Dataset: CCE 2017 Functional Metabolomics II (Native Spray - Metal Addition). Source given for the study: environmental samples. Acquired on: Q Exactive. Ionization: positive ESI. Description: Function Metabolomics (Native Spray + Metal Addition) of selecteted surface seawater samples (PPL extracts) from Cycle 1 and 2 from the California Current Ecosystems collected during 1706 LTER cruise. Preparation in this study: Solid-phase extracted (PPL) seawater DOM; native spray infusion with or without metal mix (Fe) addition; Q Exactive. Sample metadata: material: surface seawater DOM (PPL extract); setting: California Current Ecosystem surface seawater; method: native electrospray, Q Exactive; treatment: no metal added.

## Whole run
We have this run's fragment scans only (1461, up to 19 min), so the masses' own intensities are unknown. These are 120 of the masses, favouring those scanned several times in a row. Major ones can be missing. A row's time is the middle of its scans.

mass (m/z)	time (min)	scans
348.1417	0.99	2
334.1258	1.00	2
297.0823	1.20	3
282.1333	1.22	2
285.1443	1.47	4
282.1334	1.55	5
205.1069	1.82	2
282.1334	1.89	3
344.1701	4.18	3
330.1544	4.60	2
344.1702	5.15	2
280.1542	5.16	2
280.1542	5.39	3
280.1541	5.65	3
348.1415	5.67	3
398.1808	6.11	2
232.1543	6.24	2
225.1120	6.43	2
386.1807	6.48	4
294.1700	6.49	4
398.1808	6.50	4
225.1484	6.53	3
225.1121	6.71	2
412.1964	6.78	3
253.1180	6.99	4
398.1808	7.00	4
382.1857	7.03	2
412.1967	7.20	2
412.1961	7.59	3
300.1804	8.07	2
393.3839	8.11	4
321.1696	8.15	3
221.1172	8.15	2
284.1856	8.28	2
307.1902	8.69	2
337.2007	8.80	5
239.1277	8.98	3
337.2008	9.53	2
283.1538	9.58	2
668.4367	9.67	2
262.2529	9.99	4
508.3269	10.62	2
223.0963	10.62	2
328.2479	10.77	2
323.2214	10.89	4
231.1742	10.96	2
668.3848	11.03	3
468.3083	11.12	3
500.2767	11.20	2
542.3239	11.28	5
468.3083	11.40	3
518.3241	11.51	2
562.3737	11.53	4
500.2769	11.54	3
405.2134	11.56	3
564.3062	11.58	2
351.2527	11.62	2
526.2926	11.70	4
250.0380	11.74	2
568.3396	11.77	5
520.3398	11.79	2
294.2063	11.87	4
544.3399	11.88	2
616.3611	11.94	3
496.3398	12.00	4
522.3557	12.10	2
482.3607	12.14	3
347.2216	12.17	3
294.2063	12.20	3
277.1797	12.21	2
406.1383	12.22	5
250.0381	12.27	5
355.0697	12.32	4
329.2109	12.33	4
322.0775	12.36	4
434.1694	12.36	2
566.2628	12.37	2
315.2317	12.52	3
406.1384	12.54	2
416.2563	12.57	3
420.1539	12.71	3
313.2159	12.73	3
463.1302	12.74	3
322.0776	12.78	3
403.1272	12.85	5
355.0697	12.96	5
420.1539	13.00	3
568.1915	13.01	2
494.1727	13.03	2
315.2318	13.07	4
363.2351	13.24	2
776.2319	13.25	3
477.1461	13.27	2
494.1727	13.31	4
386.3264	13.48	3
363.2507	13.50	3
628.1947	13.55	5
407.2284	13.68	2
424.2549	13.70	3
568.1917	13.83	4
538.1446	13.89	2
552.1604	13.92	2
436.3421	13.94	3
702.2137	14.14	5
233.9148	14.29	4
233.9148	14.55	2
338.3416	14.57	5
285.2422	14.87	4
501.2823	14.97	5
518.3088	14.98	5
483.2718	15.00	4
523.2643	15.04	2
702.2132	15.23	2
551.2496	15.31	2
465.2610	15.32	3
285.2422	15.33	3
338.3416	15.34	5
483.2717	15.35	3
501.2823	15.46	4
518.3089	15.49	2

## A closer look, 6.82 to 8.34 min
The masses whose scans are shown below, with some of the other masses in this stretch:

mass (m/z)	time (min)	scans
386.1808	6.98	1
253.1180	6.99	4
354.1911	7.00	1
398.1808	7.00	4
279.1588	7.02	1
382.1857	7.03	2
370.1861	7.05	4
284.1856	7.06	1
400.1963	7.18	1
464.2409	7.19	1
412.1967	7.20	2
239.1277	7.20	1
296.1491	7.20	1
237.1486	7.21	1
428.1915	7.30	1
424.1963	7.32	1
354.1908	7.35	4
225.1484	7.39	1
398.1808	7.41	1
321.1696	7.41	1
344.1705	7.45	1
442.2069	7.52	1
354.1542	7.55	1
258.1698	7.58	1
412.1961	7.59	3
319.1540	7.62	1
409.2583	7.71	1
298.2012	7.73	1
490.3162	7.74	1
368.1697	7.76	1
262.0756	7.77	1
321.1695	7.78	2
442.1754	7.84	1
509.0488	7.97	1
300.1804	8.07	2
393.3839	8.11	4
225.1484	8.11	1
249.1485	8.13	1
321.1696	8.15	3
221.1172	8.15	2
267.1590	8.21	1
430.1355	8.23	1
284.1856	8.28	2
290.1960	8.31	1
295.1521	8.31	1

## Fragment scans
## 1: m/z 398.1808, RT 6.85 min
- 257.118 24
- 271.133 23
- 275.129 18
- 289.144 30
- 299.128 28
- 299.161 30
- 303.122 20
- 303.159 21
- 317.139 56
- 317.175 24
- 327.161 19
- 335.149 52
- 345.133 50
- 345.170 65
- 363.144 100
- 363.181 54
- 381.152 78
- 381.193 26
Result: C19H28NO8+; most likely C19H24O8 as [M+NH4]+. No structure assigned.
Peak assignments:
- 257.118: C16H17O3+
- 271.133: C17H19O3+
- 275.129: C16H19O4+
- 289.144: C17H21O4+
- 299.128: C18H19O4+
- 317.139: C18H21O5+
- 335.149: C18H23O6+
- 363.144: C19H23O7+

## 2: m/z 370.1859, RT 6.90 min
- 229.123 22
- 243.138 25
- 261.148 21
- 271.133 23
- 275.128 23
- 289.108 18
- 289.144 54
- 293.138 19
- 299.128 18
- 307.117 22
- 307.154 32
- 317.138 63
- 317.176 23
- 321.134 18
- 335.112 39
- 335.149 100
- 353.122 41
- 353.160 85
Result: C18H28NO7+; most likely C18H24O7 as [M+NH4]+. No structure assigned.
Peak assignments:
- 229.123: C15H17O2+
- 261.148: C16H21O3+
- 271.133: C17H19O3+
- 275.128: C16H19O4+
- 289.108: C16H17O5+
- 289.144: C17H21O4+
- 293.138: C16H21O5+
- 299.128: C18H19O4+
- 307.117: C16H19O6+
- 317.138: C18H21O5+
- 321.134: C17H21O6+
- 335.149: C18H23O6+
- 353.160: C18H25O7+

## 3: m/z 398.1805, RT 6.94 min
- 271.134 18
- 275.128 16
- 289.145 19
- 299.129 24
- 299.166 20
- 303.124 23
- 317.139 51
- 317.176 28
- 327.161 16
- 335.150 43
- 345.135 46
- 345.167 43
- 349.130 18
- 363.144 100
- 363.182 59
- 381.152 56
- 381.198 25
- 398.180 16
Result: C19H28NO8+; most likely C19H24O8 as [M+NH4]+. No structure assigned.
Peak assignments:
- 271.134: C17H19O3+
- 275.128: C16H19O4+
- 289.145: C17H21O4+
- 299.129: C18H19O4+
- 303.124: C17H19O5+
- 317.139: C18H21O5+
- 335.150: C18H23O6+
- 345.135: C19H21O6+
- 349.130: C18H21O7+
- 363.144: C19H23O7+
- 398.180: C19H28NO8+ precursor

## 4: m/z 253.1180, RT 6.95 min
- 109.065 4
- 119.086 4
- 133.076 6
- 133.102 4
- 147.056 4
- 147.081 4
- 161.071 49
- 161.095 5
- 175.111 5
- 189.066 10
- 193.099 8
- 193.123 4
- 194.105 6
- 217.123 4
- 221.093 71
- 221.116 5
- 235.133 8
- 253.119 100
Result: C12H17N2O4+; most likely C12H16N2O4 as [M+H]+. No structure assigned.
Peak assignments:
- 109.065: C7H9O+
- 119.086: C9H11+
- 133.076: C8H9N2+
- 147.056: C8H7N2O+
- 147.081: C10H11O+
- 161.071: C9H9N2O+
- 189.066: C10H9N2O2+
- 221.093: C11H13N2O3+
- 253.119: C12H17N2O4+ precursor

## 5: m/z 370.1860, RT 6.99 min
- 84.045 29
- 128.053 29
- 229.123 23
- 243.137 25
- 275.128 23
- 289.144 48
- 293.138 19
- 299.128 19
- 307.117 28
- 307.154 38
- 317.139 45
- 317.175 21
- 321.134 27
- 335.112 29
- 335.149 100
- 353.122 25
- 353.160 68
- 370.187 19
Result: Ion formula C18H28NO7+; adduct and structure open.
Peak assignments:
- 229.123: C15H17O2+
- 275.128: C16H19O4+
- 289.144: C17H21O4+
- 299.128: C18H19O4+
- 307.154: C17H23O5+
- 317.139: C18H21O5+
- 321.134: C17H21O6+
- 335.149: C18H23O6+
- 353.160: C18H25O7+
- 370.187: C18H28NO7+ precursor

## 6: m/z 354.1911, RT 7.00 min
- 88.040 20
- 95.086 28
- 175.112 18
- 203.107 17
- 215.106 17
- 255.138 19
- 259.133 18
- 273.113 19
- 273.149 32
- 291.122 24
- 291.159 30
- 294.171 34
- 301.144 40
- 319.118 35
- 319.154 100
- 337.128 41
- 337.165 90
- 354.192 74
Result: Ion formula C18H28NO6+; adduct and structure open.
Peak assignments:
- 95.086: C7H11+
- 175.112: C12H15O+
- 203.107: C13H15O2+
- 255.138: C17H19O2+
- 259.133: C16H19O3+
- 273.113: C16H17O4+
- 273.149: C17H21O3+
- 291.159: C17H23O4+
- 294.171: C16H24NO4+
- 301.144: C18H21O4+
- 319.154: C18H23O5+
- 337.165: C18H25O6+
- 354.192: C18H28NO6+ precursor

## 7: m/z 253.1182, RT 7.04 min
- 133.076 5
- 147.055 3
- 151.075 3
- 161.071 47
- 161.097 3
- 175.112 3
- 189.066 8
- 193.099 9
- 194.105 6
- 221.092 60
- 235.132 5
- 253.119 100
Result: C12H17N2O4+; most likely C12H16N2O4 as [M+H]+. No structure assigned.
Peak assignments:
- 133.076: C8H9N2+
- 147.055: C8H7N2O+
- 151.075: C9H11O2+
- 161.071: C9H9N2O+
- 161.097: C11H13O+
- 189.066: C10H9N2O2+
- 194.105: C10H14N2O2+•
- 221.092: C11H13N2O3+
- 253.119: C12H17N2O4+ precursor
Chance of each structure for C12H16N2O4 [M+H]+:
- methyl 3-[5-(3-methoxy-3-oxopropyl)pyrazin-2-yl]propanoate, COC(=O)CCc1cnc(CCC(=O)OC)cn1: 0.11
- something else: 0.89

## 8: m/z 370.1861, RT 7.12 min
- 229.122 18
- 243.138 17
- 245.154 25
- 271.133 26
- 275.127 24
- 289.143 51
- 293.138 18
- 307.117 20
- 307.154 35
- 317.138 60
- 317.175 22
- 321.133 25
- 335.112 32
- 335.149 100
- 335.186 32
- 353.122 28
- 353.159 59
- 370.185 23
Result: C18H28NO7+; most likely C18H24O7 as [M+NH4]+. No structure assigned.
Peak assignments:
- 229.122: C15H17O2+
- 243.138: C16H19O2+
- 245.154: C16H21O2+
- 271.133: C17H19O3+
- 289.143: C17H21O4+
- 293.138: C16H21O5+
- 307.154: C17H23O5+
- 321.133: C17H21O6+
- 335.149: C18H23O6+
- 370.185: C18H28NO7+ precursor

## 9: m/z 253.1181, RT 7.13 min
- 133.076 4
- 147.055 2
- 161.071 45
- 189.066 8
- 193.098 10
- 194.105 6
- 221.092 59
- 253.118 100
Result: C12H17N2O4+; most likely C12H16N2O4 as [M+H]+. No structure assigned.
Peak assignments:
- 133.076: C8H9N2+
- 147.055: C8H7N2O+
- 161.071: C9H9N2O+
- 189.066: C10H9N2O2+
- 193.098: C10H13N2O2+
- 194.105: C10H14N2O2+•
- 221.092: C11H13N2O3+
- 253.118: C12H17N2O4+ precursor
Chance of each structure for C12H16N2O4 [M+H]+:
- methyl 3-[5-(3-methoxy-3-oxopropyl)pyrazin-2-yl]propanoate, COC(=O)CCc1cnc(CCC(=O)OC)cn1: 0.11
- something else: 0.89

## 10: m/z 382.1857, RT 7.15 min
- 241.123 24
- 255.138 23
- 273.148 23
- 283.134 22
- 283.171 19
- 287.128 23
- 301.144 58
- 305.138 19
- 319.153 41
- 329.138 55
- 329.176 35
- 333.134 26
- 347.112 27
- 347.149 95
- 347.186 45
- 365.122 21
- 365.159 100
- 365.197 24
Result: C19H28NO7+; most likely C19H24O7 as [M+NH4]+. No structure assigned.
Peak assignments:
- 241.123: C16H17O2+
- 273.148: C17H21O3+
- 283.134: C18H19O3+
- 287.128: C17H19O4+
- 301.144: C18H21O4+
- 305.138: C17H21O5+
- 333.134: C18H21O6+
- 347.149: C19H23O6+
- 365.159: C19H25O7+

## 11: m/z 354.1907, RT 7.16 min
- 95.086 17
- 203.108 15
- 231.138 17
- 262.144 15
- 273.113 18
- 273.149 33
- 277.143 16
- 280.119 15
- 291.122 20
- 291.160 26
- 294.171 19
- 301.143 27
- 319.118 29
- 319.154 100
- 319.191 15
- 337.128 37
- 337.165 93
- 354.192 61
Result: C18H28NO6+; most likely C18H24O6 as [M+NH4]+. No structure assigned.
Peak assignments:
- 95.086: C7H11+
- 203.108: C13H15O2+
- 231.138: C15H19O2+
- 262.144: C15H20NO3+
- 273.113: C16H17O4+
- 273.149: C17H21O3+
- 277.143: C16H21O4+
- 280.119: C14H18NO5+
- 291.160: C17H23O4+
- 294.171: C16H24NO4+
- 319.154: C18H23O5+
- 337.165: C18H25O6+
- 354.192: C18H28NO6+ precursor

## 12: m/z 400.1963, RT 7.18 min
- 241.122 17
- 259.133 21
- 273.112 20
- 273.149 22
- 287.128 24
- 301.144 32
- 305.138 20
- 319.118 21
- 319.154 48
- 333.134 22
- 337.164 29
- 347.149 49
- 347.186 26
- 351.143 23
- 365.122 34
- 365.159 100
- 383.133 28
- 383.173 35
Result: C19H30NO8+; most likely C19H26O8 as [M+NH4]+. No structure assigned.

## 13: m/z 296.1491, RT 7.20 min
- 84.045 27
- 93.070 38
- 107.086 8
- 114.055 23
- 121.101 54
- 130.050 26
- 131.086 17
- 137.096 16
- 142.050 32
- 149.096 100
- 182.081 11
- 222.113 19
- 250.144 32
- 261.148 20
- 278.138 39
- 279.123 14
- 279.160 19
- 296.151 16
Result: Ion formula C15H22NO5+; adduct and structure open.
Peak assignments:
- 84.045: C4H6NO+
- 93.070: C7H9+
- 107.086: C8H11+
- 114.055: C5H8NO2+
- 130.050: C5H8NO3+
- 131.086: C10H11+
- 137.096: C9H13O+
- 142.050: C6H8NO3+
- 149.096: C10H13O+
- 182.081: C9H12NO3+
- 222.113: C12H16NO3+
- 250.144: C14H20NO3+
- 279.123: C15H19O5+
- 296.151: C15H22NO5+ precursor

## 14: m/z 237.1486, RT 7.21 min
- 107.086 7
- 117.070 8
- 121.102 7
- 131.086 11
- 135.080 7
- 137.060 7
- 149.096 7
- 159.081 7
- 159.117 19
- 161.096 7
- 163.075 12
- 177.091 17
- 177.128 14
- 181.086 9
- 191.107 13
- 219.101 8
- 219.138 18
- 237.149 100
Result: C14H21O3+; most likely C14H20O3 as [M+H]+. No structure assigned.
Peak assignments:
- 107.086: C8H11+
- 117.070: C9H9+
- 131.086: C10H11+
- 135.080: C9H11O+
- 137.060: C8H9O2+
- 149.096: C10H13O+
- 159.081: C11H11O+
- 159.117: C12H15+
- 161.096: C11H13O+
- 163.075: C10H11O2+
- 177.091: C11H13O2+
- 177.128: C12H17O+
- 181.086: C10H13O3+
- 191.107: C12H15O2+
- 219.138: C14H19O2+
- 237.149: C14H21O3+ precursor

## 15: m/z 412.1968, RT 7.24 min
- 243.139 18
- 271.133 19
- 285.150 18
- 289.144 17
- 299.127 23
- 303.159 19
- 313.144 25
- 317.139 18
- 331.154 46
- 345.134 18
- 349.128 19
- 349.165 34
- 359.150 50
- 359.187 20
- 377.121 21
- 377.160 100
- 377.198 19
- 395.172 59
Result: C20H30NO8+; most likely C20H26O8 as [M+NH4]+. No structure assigned.
Peak assignments:
- 243.139: C16H19O2+
- 271.133: C17H19O3+
- 285.150: C18H21O3+
- 289.144: C17H21O4+
- 303.159: C18H23O4+
- 313.144: C19H21O4+
- 317.139: C18H21O5+
- 331.154: C19H23O5+
- 345.134: C19H21O6+
- 349.128: C18H21O7+
- 349.165: C19H25O6+
- 359.150: C20H23O6+
- 377.160: C20H25O7+
- 395.172: C20H27O8+

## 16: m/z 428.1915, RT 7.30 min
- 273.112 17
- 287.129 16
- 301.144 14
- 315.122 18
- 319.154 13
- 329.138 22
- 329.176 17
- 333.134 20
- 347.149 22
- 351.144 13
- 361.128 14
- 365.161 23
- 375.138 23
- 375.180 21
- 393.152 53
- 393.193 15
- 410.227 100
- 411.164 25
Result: C20H30NO9+; most likely C20H26O9 as [M+NH4]+. No structure assigned.

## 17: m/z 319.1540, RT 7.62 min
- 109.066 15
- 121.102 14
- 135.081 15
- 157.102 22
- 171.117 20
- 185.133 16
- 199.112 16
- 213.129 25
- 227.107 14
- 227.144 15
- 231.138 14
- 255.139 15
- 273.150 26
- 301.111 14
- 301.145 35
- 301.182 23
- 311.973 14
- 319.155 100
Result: C18H23O5+; most likely C18H22O5 as [M+H]+. No structure assigned.
Peak assignments:
- 109.066: C7H9O+
- 135.081: C9H11O+
- 157.102: C12H13+
- 171.117: C13H15+
- 185.133: C14H17+
- 199.112: C14H15O+
- 213.129: C15H17O+
- 227.107: C15H15O2+
- 227.144: C16H19O+
- 231.138: C15H19O2+
- 255.139: C17H19O2+
- 273.150: C17H21O3+
- 319.155: C18H23O5+ precursor
Chance of each structure for C18H22O5 [M+H]+:
- Laurycolactone A, CC1=CC(=O)C2(C)C1CC(=O)C1(C)C3C(=O)OC(C3C)C(O)C21: 0.33
- something else: 0.67

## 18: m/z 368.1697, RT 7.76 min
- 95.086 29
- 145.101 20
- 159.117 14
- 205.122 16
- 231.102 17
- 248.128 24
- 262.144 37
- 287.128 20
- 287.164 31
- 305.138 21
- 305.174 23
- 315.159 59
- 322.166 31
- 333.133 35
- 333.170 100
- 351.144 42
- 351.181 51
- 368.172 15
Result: Ion formula C18H26NO7+; adduct and structure open.
Peak assignments:
- 95.086: C7H11+
- 159.117: C12H15+
- 205.122: C13H17O2+
- 231.102: C14H15O3+
- 248.128: C14H18NO3+
- 262.144: C15H20NO3+
- 287.128: C17H19O4+
- 305.138: C17H21O5+
- 322.166: C17H24NO5+
- 351.144: C18H23O7+
- 368.172: C18H26NO7+ precursor

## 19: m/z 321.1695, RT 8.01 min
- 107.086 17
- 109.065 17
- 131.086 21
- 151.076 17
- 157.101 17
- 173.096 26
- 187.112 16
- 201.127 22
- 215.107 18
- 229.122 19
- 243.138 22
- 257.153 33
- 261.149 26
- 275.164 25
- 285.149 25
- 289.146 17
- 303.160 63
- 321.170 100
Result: Ion formula C18H25O5+; adduct and structure open.
Peak assignments:
- 107.086: C8H11+
- 109.065: C7H9O+
- 131.086: C10H11+
- 151.076: C9H11O2+
- 157.101: C12H13+
- 173.096: C12H13O+
- 187.112: C13H15O+
- 201.127: C14H17O+
- 215.107: C14H15O2+
- 229.122: C15H17O2+
- 243.138: C16H19O2+
- 261.149: C16H21O3+
- 275.164: C17H23O3+
- 285.149: C18H21O3+
- 303.160: C18H23O4+
- 321.170: C18H25O5+ precursor

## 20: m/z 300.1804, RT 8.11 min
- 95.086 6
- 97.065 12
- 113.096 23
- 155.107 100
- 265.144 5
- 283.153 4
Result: Ion formula C15H26NO5+; adduct and structure open.
Peak assignments:
- 95.086: C7H11+
- 97.065: C6H9O+
- 113.096: C7H13O+
- 155.107: C9H15O2+
- 265.144: C15H21O4+

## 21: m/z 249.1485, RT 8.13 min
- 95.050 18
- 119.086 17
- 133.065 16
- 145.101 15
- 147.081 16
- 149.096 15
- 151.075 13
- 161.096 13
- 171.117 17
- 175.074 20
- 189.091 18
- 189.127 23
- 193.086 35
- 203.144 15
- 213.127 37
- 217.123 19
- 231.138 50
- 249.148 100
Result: C15H21O3+; most likely C15H20O3 as [M+H]+. No structure assigned.
Peak assignments:
- 95.050: C6H7O+
- 119.086: C9H11+
- 133.065: C9H9O+
- 147.081: C10H11O+
- 149.096: C10H13O+
- 151.075: C9H11O2+
- 161.096: C11H13O+
- 171.117: C13H15+
- 189.127: C13H17O+
- 193.086: C11H13O3+
- 203.144: C14H19O+
- 213.127: C15H17O+
- 217.123: C14H17O2+
- 231.138: C15H19O2+
- 249.148: C15H21O3+ precursor

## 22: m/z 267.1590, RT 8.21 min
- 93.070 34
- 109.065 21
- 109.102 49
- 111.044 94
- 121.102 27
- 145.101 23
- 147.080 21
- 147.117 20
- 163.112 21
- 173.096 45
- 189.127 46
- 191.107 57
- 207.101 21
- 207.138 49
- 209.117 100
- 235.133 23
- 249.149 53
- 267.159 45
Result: Ion formula C15H23O4+; adduct and structure open.
Peak assignments:
- 93.070: C7H9+
- 109.065: C7H9O+
- 109.102: C8H13+
- 111.044: C6H7O2+
- 147.080: C10H11O+
- 147.117: C11H15+
- 163.112: C11H15O+
- 173.096: C12H13O+
- 189.127: C13H17O+
- 191.107: C12H15O2+
- 207.101: C12H15O3+
- 207.138: C13H19O2+
- 209.117: C12H17O3+
- 235.133: C14H19O3+
- 249.149: C15H21O3+
- 267.159: C15H23O4+ precursor

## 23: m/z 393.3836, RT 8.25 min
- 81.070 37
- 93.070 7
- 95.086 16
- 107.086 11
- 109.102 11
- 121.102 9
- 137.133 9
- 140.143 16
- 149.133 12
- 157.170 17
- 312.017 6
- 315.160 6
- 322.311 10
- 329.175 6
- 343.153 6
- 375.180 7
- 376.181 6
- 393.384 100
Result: C25H49N2O+; most likely C25H48N2O as [M+H]+. No structure assigned.
Peak assignments:
- 81.070: C6H9+
- 93.070: C7H9+
- 95.086: C7H11+
- 107.086: C8H11+
- 109.102: C8H13+
- 137.133: C10H17+
- 140.143: C9H18N+
- 149.133: C11H17+
- 157.170: C9H21N2+
- 322.311: C21H40NO+
- 393.384: C25H49N2O+ precursor

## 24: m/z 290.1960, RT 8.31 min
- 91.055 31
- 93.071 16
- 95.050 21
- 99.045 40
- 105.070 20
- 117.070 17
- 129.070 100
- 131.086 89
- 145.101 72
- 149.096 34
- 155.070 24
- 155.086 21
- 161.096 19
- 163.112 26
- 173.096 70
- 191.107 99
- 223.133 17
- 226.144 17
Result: Best ion formula, uncertain: C14H28NO5+. Another ion of the same compound would help confirm this.
Peak assignments:
- 91.055: C7H7+
- 93.071: C7H9+
- 95.050: C6H7O+
- 99.045: C5H7O2+
- 105.070: C8H9+
- 117.070: C9H9+
- 129.070: C10H9+
- 131.086: C10H11+
- 149.096: C10H13O+
- 155.070: C8H11O3+
- 155.086: C12H11+
- 161.096: C11H13O+
- 163.112: C11H15O+
- 173.096: C12H13O+
- 191.107: C12H15O2+
- 223.133: C13H19O3+
- 226.144: C12H20NO3+

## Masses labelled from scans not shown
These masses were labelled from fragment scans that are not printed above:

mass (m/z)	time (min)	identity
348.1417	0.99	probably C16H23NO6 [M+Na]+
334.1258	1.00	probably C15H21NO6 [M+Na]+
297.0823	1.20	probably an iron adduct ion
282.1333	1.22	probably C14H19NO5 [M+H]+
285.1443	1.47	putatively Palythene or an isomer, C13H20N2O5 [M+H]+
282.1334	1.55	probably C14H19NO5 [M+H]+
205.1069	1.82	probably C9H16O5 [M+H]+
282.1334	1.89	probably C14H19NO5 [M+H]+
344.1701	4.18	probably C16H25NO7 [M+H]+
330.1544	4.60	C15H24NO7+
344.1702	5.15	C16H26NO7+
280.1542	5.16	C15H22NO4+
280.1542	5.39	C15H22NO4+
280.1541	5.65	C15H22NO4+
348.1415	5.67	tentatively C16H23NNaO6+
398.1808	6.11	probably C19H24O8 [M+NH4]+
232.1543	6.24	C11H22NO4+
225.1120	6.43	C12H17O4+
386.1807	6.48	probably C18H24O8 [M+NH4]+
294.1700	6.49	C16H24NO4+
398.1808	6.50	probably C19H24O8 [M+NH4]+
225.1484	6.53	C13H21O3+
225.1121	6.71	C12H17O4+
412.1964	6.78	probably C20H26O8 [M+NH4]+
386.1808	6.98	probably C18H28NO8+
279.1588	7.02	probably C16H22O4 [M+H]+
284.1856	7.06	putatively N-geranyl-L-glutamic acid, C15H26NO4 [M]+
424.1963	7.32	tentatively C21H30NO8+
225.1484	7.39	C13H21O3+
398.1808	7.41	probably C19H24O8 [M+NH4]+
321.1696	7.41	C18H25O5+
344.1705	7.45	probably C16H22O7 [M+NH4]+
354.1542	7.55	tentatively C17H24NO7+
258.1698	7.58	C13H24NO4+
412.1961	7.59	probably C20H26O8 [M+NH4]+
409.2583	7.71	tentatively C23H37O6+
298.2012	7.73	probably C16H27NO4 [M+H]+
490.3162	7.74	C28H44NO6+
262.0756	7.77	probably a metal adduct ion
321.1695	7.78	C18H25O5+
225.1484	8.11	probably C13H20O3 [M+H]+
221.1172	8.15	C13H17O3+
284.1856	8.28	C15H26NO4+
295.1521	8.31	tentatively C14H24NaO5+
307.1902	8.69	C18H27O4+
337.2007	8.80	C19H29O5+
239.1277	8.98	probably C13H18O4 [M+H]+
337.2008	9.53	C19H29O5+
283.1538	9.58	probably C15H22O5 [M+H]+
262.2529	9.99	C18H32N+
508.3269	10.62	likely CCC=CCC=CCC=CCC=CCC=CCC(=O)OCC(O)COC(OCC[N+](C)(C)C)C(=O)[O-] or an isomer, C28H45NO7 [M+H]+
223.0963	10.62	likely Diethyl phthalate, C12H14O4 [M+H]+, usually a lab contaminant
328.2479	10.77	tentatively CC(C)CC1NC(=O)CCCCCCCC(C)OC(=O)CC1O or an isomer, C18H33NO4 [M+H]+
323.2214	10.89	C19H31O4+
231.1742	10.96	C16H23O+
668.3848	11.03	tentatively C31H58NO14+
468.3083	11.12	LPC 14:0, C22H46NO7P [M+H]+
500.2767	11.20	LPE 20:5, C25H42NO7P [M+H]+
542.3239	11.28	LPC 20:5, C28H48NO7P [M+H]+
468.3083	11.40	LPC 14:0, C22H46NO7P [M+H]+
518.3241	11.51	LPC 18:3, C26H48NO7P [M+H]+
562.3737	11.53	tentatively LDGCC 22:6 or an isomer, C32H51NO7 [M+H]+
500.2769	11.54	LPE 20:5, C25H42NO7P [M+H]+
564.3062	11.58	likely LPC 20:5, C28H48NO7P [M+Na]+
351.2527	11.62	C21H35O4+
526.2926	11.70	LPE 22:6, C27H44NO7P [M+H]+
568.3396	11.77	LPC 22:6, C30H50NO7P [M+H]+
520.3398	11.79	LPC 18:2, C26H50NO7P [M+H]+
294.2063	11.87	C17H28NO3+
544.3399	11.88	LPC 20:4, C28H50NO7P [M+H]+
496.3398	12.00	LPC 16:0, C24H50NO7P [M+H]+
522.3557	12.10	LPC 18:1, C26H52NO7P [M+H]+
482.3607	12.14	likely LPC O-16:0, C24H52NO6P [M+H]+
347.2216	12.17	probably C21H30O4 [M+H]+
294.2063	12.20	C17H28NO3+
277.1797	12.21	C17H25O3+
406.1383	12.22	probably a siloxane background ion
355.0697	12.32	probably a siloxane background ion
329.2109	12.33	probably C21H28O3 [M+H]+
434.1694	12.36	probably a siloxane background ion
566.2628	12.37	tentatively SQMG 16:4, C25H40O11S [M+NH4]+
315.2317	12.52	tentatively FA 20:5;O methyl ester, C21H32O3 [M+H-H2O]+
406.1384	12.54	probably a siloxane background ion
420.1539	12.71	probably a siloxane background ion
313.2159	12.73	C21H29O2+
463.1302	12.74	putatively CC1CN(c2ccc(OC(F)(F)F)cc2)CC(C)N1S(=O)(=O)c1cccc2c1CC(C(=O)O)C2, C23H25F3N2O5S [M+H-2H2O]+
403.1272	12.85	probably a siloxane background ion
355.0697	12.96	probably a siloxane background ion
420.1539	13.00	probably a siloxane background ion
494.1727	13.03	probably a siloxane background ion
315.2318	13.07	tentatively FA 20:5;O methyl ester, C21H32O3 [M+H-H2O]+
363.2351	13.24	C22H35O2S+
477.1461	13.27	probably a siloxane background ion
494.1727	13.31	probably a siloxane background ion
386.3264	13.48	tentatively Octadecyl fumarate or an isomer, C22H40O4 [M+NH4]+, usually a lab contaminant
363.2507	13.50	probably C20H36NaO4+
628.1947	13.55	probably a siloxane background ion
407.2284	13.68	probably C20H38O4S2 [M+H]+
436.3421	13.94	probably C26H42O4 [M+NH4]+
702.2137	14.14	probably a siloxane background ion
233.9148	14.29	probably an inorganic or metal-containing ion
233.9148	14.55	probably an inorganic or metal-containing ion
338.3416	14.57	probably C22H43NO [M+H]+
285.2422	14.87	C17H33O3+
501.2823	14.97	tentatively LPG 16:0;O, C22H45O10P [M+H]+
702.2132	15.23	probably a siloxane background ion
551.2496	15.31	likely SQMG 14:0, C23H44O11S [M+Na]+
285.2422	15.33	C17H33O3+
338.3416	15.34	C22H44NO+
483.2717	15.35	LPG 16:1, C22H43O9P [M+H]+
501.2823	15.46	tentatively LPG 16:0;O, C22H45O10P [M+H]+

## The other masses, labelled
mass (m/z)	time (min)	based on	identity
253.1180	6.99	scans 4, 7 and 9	probably C12H16N2O4 [M+H]+
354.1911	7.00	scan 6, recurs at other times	C18H28NO6+ (perhaps background, or a peak's tail)
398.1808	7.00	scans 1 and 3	probably C19H24O8 [M+NH4]+
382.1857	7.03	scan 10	probably C19H24O7 [M+NH4]+
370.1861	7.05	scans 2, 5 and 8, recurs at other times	probably C18H24O7 [M+NH4]+ (perhaps background, or a peak's tail)
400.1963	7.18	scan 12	probably C19H26O8 [M+NH4]+
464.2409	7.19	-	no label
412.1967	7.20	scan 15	probably C20H26O8 [M+NH4]+
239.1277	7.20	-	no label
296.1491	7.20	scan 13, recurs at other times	C15H22NO5+ (perhaps background, or a peak's tail)
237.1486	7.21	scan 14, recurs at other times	probably C14H20O3 [M+H]+ (perhaps background, or a peak's tail)
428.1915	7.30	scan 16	probably C20H26O9 [M+NH4]+
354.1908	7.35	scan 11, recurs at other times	probably C18H24O6 [M+NH4]+ (perhaps background, or a peak's tail)
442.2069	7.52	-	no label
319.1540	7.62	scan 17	probably C18H22O5 [M+H]+
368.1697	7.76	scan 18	C18H26NO7+
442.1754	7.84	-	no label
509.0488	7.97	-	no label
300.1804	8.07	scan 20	C15H26NO5+
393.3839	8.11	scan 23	probably C25H48N2O [M+H]+
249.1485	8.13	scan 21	probably C15H20O3 [M+H]+
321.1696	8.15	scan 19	C18H25O5+
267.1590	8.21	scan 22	C15H23O4+
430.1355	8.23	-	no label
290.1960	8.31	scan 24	tentatively C14H28NO5+
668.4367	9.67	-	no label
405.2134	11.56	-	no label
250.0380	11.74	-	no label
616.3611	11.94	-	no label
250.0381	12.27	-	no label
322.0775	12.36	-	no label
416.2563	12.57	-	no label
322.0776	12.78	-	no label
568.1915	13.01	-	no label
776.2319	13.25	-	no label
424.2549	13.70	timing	probably [M+NH4]+ of the molecule that gives 407.2284 (C20H38O4S2)
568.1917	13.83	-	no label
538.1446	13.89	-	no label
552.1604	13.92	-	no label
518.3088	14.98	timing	probably [M+NH4]+ of the molecule that gives 501.2823 (tentatively LPG 16:0;O)
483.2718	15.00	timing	probably [M+H-H2O]+ of the molecule that gives 501.2823 (tentatively LPG 16:0;O)
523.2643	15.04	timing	probably [M+Na]+ of the molecule that gives 501.2823 (tentatively LPG 16:0;O)
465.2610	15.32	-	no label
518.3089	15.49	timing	probably [M+NH4]+ of the molecule that gives 501.2823 (tentatively LPG 16:0;O)

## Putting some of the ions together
- At 13.68 min, 2 masses probably come from one molecule, C20H38O4S2: 407.2284 [M+H]+ and 424.2549 [M+NH4]+.
- At 14.97 min, 4 masses probably come from one molecule, tentatively LPG 16:0;O (C22H45O10P): 501.2823 [M+H]+, 523.2643 [M+Na]+, 518.3088 [M+NH4]+ and 483.2718 [M+H-H2O]+.
- At 15.46 min, 2 masses probably come from one molecule, tentatively LPG 16:0;O (C22H45O10P): 501.2823 [M+H]+ and 518.3089 [M+NH4]+.